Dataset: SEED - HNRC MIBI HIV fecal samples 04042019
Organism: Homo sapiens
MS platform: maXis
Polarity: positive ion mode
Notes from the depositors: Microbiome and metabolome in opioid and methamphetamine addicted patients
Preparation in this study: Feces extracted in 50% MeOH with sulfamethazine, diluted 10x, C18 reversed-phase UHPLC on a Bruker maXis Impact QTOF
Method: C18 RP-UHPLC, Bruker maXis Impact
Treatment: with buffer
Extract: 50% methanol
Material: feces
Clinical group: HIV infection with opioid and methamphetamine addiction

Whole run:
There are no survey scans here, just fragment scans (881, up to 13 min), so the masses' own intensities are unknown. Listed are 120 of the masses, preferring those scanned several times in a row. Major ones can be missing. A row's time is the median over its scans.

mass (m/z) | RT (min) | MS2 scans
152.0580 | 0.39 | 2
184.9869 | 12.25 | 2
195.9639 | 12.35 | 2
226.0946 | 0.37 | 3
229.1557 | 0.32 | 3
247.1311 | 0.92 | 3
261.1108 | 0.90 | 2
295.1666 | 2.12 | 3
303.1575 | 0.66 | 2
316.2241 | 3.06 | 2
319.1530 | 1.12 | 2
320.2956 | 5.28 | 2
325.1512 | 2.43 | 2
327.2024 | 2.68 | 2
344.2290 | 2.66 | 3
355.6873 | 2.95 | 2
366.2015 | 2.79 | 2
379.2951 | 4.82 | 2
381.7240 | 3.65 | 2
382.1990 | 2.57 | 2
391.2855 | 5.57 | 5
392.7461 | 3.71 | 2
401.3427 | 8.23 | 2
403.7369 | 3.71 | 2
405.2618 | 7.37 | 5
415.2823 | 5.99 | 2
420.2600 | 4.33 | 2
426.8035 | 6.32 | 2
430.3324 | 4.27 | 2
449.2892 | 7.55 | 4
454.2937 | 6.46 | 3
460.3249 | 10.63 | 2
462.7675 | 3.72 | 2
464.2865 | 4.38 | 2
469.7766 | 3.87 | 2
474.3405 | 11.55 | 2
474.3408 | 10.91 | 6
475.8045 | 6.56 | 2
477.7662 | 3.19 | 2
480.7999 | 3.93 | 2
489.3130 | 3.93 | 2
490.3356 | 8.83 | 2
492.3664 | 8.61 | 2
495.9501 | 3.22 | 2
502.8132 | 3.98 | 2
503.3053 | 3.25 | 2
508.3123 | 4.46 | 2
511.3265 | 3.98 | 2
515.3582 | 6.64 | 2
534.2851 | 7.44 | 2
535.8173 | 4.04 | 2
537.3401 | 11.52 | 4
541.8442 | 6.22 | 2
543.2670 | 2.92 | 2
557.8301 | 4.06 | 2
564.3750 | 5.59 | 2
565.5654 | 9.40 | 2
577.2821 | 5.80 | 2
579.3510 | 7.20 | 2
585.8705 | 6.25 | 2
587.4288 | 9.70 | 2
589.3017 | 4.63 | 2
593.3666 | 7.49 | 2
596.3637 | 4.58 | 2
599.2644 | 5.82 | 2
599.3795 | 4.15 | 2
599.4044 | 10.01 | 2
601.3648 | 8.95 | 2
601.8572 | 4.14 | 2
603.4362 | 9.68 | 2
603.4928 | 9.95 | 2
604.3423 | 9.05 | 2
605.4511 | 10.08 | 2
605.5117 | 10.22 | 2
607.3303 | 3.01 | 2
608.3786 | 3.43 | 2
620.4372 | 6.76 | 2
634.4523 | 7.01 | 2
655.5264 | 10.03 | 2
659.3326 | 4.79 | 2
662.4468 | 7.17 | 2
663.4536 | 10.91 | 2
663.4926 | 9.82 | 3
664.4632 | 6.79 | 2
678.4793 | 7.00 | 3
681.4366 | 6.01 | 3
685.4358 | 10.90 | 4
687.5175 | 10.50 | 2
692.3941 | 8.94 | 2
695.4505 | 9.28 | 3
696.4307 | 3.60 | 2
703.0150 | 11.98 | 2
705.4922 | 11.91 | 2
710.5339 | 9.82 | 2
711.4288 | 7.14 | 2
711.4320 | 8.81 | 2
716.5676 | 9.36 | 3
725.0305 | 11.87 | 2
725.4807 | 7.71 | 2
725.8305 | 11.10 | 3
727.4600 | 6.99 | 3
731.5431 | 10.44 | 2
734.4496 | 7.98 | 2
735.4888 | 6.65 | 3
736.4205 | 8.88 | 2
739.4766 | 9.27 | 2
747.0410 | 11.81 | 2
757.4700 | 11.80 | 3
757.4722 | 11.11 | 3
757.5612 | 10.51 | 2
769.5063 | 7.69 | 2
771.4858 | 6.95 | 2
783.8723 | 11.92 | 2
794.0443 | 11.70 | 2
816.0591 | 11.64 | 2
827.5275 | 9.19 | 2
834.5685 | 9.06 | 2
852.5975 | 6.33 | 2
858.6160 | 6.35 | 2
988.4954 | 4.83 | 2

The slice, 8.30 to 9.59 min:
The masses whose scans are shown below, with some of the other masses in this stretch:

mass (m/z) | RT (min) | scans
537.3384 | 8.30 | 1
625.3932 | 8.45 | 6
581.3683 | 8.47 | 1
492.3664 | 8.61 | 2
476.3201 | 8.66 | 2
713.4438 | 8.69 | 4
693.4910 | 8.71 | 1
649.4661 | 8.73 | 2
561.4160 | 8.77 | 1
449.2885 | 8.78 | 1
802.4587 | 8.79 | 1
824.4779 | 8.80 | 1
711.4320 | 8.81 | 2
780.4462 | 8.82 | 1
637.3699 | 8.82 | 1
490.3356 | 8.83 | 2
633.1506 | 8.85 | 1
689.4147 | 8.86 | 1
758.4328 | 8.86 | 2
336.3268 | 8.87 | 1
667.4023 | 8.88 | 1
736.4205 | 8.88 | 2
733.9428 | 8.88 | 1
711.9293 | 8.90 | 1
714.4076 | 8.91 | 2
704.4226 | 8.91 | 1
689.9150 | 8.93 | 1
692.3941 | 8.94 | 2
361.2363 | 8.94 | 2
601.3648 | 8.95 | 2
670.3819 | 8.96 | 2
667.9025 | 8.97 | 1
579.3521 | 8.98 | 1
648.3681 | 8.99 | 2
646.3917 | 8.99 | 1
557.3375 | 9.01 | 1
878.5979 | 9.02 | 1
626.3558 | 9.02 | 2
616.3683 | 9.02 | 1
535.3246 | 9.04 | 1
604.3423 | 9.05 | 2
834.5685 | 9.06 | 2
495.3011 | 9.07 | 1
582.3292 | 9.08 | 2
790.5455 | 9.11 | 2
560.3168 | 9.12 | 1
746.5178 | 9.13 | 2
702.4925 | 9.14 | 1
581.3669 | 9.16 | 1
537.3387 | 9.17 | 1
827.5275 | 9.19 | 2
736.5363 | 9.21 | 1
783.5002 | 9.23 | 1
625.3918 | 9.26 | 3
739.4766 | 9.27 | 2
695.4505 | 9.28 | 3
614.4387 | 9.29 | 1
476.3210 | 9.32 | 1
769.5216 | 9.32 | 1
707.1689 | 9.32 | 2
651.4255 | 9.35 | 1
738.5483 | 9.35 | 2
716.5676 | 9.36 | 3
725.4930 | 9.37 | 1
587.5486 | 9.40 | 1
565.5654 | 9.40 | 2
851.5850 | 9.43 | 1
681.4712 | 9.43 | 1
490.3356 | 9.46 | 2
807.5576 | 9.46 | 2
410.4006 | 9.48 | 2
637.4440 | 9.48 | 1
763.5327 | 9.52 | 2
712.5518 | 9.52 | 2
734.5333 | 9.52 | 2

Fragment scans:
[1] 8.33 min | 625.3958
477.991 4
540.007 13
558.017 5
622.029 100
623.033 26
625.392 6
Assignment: Composition C32H58NaO10+; not identified further. Another ion of the same compound would help confirm this. Much of the strong signal is not assigned to this ion.

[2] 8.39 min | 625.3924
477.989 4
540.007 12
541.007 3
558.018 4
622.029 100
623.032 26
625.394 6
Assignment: Tentative composition C32H58NaO10+. Another ion of the same compound would help confirm this. Much of the strong signal is not assigned to this ion.

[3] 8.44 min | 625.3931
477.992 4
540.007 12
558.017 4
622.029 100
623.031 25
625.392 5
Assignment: Tentative composition C32H58NaO10+. Another ion of the same compound would help confirm this. Much of the strong signal is not assigned to this ion.

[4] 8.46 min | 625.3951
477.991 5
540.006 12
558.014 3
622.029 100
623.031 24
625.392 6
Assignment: Tentative composition C32H58NaO10+. Another ion of the same compound would help confirm this. Much of the strong signal is not assigned to this ion.

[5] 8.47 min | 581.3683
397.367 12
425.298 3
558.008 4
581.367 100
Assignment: C30H54NaO9+; most likely C30H54O9 as [M+Na]+. No structure assigned. Another ion of the same compound would help confirm this. Estimated probability 0.83.
Peaks:
- 397.367 = C25H49O3+
- 581.367 = C30H54NaO9+ (precursor)

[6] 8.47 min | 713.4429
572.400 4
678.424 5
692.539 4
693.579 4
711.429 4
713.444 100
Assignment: Tentative composition C36H66NaO12+. Another ion of the same compound would help confirm this.

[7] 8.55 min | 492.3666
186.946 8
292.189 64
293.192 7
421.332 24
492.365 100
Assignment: C27H51NNaO5+; most likely C27H51NO5 as [M+Na]+. No structure assigned. Estimated probability 0.79.
Peaks:
- 292.189 = C15H27NNaO3+
- 492.365 = C27H51NNaO5+ (precursor)

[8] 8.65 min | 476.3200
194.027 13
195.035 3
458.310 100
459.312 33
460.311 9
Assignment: Tentative composition C28H46NO3S+. Estimated probability 0.53.
Peaks:
- 194.027 = C9H8NO2S+
- 458.310 = C28H44NO2S+ (loss of H2O)

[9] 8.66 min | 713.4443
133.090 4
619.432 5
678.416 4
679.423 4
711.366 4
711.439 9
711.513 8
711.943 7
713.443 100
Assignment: Tentative composition C36H66NaO12+. Another ion of the same compound would help confirm this.

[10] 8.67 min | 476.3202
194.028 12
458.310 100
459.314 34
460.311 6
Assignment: Tentative composition C28H46NO3S+. Estimated probability 0.53.
Peaks:
- 194.028 = C9H8NO2S+
- 458.310 = C28H44NO2S+ (loss of H2O)

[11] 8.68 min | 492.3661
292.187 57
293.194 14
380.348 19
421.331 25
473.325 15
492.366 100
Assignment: Tentative composition C27H51NNaO5+. A better scan would help confirm this.

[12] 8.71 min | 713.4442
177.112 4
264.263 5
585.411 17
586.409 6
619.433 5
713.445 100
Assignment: Tentative composition C36H66NaO12+. Another ion of the same compound would help confirm this.

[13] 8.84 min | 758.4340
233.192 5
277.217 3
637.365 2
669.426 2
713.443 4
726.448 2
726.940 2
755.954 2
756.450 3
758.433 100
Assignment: Tentative formulas, best first: C38H64NO14+, score 0.18.

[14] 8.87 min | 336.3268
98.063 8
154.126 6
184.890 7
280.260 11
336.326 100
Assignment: Tentative composition C22H42NO+.

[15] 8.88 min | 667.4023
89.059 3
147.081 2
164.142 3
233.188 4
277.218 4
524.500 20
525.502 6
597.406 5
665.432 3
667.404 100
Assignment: Tentative composition C34H60NaO11+. Another ion of the same compound would help confirm this.

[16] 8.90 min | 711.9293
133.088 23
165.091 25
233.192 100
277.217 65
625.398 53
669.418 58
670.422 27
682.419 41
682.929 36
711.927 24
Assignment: No annotation.

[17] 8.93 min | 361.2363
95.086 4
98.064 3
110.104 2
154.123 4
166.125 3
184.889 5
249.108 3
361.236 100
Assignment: Tentative composition C20H34NaO4+. A better scan would help confirm this.

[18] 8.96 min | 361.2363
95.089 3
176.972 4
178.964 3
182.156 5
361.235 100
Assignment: Tentative composition C20H34NaO4+. A better scan would help confirm this.

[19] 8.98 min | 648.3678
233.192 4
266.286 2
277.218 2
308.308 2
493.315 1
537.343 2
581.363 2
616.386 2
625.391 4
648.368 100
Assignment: Not annotated.

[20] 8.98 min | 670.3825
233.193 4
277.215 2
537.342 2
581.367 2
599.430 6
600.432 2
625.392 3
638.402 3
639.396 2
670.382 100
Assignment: No confident match or formula.

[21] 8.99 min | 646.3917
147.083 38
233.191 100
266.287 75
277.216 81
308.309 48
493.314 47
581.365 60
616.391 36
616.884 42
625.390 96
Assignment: Not annotated.

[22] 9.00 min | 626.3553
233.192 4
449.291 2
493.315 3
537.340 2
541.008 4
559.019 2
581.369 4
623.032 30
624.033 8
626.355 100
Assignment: Tentative composition C32H52NO11+. A better scan would help confirm this.

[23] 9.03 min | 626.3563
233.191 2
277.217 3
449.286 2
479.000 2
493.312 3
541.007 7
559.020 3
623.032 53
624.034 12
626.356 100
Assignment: Tentative composition C32H52NO11+. A better scan would help confirm this.

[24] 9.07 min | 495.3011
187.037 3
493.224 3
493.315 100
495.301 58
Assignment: Tentative composition C33H39N2O2+. A better scan would help confirm this. Much of the strong signal is not assigned to this ion.

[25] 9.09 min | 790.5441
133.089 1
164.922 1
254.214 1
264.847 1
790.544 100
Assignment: Tentative composition C45H77NO8P+. A better scan would help confirm this.

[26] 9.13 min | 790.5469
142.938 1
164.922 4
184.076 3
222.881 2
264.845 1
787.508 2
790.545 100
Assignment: Tentative composition C45H77NO8P+. A better scan would help confirm this.

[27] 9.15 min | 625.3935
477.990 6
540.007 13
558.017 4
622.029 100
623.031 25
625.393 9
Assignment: Tentative composition C32H58NaO10+. Another ion of the same compound would help confirm this. Much of the strong signal is not assigned to this ion.

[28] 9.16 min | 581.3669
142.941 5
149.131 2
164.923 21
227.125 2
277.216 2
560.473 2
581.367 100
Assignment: Tentative composition C30H54NaO9+. Another ion of the same compound would help confirm this.

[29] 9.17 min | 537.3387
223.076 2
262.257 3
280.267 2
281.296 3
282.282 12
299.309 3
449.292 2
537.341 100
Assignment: Tentative composition C28H50NaO8+. Another ion of the same compound would help confirm this.

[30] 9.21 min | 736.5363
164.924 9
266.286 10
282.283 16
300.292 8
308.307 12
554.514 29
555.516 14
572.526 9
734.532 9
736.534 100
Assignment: A weak lead: HexCer 34:2;O3, C40H75NO9, [M+Na]+. Another ion of the same compound would help confirm this. Estimated probability 0.82.
Peaks:
- 266.286 = C18H36N+
- 282.283 = C18H36NO+
- 300.292 = C18H38NO2+
- 554.514 = C34H68NO4+
- 572.526 = C34H70NO5+
- 736.534 = C40H75NNaO9+ (precursor)

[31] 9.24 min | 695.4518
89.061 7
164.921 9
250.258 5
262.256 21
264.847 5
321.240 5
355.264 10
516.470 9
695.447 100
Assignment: Tentative composition C40H64NaO8+.

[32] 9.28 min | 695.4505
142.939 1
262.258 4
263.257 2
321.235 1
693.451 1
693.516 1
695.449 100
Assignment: Tentative composition C40H64NaO8+. A better scan would help confirm this.

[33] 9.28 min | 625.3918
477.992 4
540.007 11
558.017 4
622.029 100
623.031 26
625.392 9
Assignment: Tentative composition C32H58NaO10+. Another ion of the same compound would help confirm this. Much of the strong signal is not assigned to this ion.

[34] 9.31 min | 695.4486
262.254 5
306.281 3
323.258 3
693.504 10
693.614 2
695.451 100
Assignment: Tentative composition C40H64NaO8+. A better scan would help confirm this.

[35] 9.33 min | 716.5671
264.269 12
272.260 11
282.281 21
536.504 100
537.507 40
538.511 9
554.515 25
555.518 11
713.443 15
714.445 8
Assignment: C40H78NO9+; most likely C40H77NO9 as [M+H]+. No structure assigned. Estimated probability 0.99.
Peaks:
- 264.269 = C18H34N+
- 272.260 = C16H34NO2+
- 282.281 = C18H36NO+
- 536.504 = C34H66NO3+
- 554.515 = C34H68NO4+

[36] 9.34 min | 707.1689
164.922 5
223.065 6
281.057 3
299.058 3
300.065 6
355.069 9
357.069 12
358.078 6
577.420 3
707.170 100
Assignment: Likely siloxane background ion. A better scan would help confirm this. Estimated probability 0.93.

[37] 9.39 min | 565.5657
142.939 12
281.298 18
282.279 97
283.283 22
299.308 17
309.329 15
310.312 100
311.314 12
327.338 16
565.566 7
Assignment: [M+H]+ of C36H72N2O2; probably N-[2-(hexadecanoylamino)ethyl]octadecanamide, CCCCCCCCCCCCCCCCCC(=O)NCCNC(=O)CCCCCCCCCCCCCCC or a near isomer. Estimated probability 0.73.
Peaks:
- 281.298 = C18H37N2+
- 282.279 = C18H36NO+
- 299.308 = C18H39N2O+
- 309.329 = C20H41N2+
- 310.312 = C20H40NO+
- 327.338 = C20H43N2O+
- 565.566 = C36H73N2O2+ (precursor)

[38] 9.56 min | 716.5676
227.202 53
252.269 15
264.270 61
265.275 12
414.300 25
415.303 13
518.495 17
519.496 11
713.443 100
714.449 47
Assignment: Tentative composition C40H78NO9+. Estimated probability 0.88.
Peaks:
- 227.202 = C14H27O2+
- 252.269 = C17H34N+
- 264.270 = C18H34N+
- 518.495 = C34H64NO2+
- 519.496 = C38H63+

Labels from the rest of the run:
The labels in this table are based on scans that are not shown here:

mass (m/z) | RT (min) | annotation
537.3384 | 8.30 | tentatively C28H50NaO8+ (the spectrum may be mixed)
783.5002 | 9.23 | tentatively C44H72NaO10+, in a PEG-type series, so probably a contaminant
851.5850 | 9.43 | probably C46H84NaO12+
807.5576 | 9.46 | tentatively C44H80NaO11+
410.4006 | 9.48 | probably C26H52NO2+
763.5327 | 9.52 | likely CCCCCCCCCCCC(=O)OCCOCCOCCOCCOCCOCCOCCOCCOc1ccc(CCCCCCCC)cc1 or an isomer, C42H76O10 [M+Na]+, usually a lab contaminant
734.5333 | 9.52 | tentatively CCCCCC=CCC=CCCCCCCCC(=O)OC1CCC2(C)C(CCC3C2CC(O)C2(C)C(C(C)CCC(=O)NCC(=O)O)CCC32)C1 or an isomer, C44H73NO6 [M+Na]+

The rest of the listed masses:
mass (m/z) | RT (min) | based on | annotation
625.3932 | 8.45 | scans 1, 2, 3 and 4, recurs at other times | probably C32H58NaO10+ (the spectrum may be mixed) (perhaps background, or a peak's tail)
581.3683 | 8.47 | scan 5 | probably C30H54O9 [M+Na]+
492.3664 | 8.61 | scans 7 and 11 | probably C27H51NO5 [M+Na]+
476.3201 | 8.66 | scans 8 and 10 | tentatively C28H46NO3S+
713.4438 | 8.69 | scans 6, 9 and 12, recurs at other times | tentatively C36H66NaO12+ (perhaps background, or a peak's tail)
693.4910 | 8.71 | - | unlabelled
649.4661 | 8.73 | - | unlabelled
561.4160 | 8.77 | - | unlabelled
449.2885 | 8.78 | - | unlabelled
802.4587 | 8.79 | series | likely an ethoxylated polymer, one of a series with steps of C2H4O
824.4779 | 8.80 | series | likely an ethoxylated polymer, one of a series with steps of C2H4O
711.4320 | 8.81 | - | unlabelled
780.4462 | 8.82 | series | likely an ethoxylated polymer, one of a series with steps of C2H4O
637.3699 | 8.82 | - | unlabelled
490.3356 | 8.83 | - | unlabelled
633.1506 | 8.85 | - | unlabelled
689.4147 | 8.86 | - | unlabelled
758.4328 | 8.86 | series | likely an ethoxylated polymer, one of a series with steps of C2H4O
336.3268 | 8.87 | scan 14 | tentatively C22H42NO+
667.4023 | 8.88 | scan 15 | tentatively C34H60NaO11+
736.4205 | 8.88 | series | likely an ethoxylated polymer, one of a series with steps of C2H4O
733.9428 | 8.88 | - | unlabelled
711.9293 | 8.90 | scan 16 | unlabelled
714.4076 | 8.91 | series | likely an ethoxylated polymer, one of a series with steps of C2H4O
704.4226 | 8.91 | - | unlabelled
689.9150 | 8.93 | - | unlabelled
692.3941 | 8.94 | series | likely an ethoxylated polymer, one of a series with steps of C2H4O
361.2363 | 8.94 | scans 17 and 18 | tentatively C20H34NaO4+
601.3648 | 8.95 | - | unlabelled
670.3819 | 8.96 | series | likely an ethoxylated polymer, one of a series with steps of C2H4O
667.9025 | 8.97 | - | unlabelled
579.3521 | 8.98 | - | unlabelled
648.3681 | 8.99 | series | likely an ethoxylated polymer, one of a series with steps of C2H4O
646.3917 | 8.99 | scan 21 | unlabelled
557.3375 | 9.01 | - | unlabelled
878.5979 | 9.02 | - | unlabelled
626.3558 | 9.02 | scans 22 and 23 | tentatively C32H52NO11+, in a PEG-type series, so probably a contaminant
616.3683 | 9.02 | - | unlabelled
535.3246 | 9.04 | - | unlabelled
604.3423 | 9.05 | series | likely an ethoxylated polymer, one of a series with steps of C2H4O
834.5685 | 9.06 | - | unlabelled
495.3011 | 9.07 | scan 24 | tentatively C33H39N2O2+ (the spectrum may be mixed)
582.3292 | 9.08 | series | likely an ethoxylated polymer, one of a series with steps of C2H4O
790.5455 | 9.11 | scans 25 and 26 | tentatively C45H77NO8P+
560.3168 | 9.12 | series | likely an ethoxylated polymer, one of a series with steps of C2H4O
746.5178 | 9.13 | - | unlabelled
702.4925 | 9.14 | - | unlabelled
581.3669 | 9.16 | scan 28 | tentatively C30H54NaO9+
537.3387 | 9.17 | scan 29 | tentatively C28H50NaO8+
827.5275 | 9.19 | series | likely an ethoxylated polymer, one of a series with steps of C2H4O
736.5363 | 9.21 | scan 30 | tentatively HexCer 34:2;O3, C40H75NO9 [M+Na]+
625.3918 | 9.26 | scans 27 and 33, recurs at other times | tentatively C32H58NaO10+ (the spectrum may be mixed) (perhaps background, or a peak's tail)
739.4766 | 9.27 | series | likely an ethoxylated polymer, one of a series with steps of C2H4O
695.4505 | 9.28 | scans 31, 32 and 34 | tentatively C40H64NaO8+, in a PEG-type series, so probably a contaminant
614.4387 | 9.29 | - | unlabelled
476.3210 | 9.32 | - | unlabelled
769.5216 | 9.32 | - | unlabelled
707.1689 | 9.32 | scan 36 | probably a siloxane background ion
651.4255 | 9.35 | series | likely an ethoxylated polymer, one of a series with steps of C2H4O
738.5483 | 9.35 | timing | probably [M+Na]+ of the molecule that gives 716.5676 (C40H77NO9)
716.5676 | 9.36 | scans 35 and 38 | probably C40H77NO9 [M+H]+
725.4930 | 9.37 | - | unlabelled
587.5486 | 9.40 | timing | probably [M+Na]+ of the molecule that gives 565.5654 (likely N-[2-(hexadecanoylamino)ethyl]octadecanamide or an isomer), usually a lab contaminant
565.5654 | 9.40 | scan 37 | likely N-[2-(hexadecanoylamino)ethyl]octadecanamide or an isomer, C36H72N2O2 [M+H]+, usually a lab contaminant
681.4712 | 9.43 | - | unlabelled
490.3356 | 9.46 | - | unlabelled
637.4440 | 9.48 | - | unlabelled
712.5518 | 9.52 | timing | probably [M+H]+ of the molecule that gives 734.5333 (C44H73NO6)

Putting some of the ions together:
- At 9.36 min, 2 masses probably come from one molecule, C40H77NO9: 716.5676 [M+H]+ and 738.5483 [M+Na]+.
- At 9.40 min, 2 masses probably come from one molecule, likely N-[2-(hexadecanoylamino)ethyl]octadecanamide or an isomer (C36H72N2O2), usually a lab contaminant: 565.5654 [M+H]+ and 587.5486 [M+Na]+.
- At 9.52 min, 2 masses probably come from one molecule, tentatively CCCCCC=CCC=CCCCCCCCC(=O)OC1CCC2(C)C(CCC3C2CC(O)C2(C)C(C(C)CCC(=O)NCC(=O)O)CCC32)C1 or an isomer (C44H73NO6): 734.5333 [M+Na]+ and 712.5518 [M+H]+.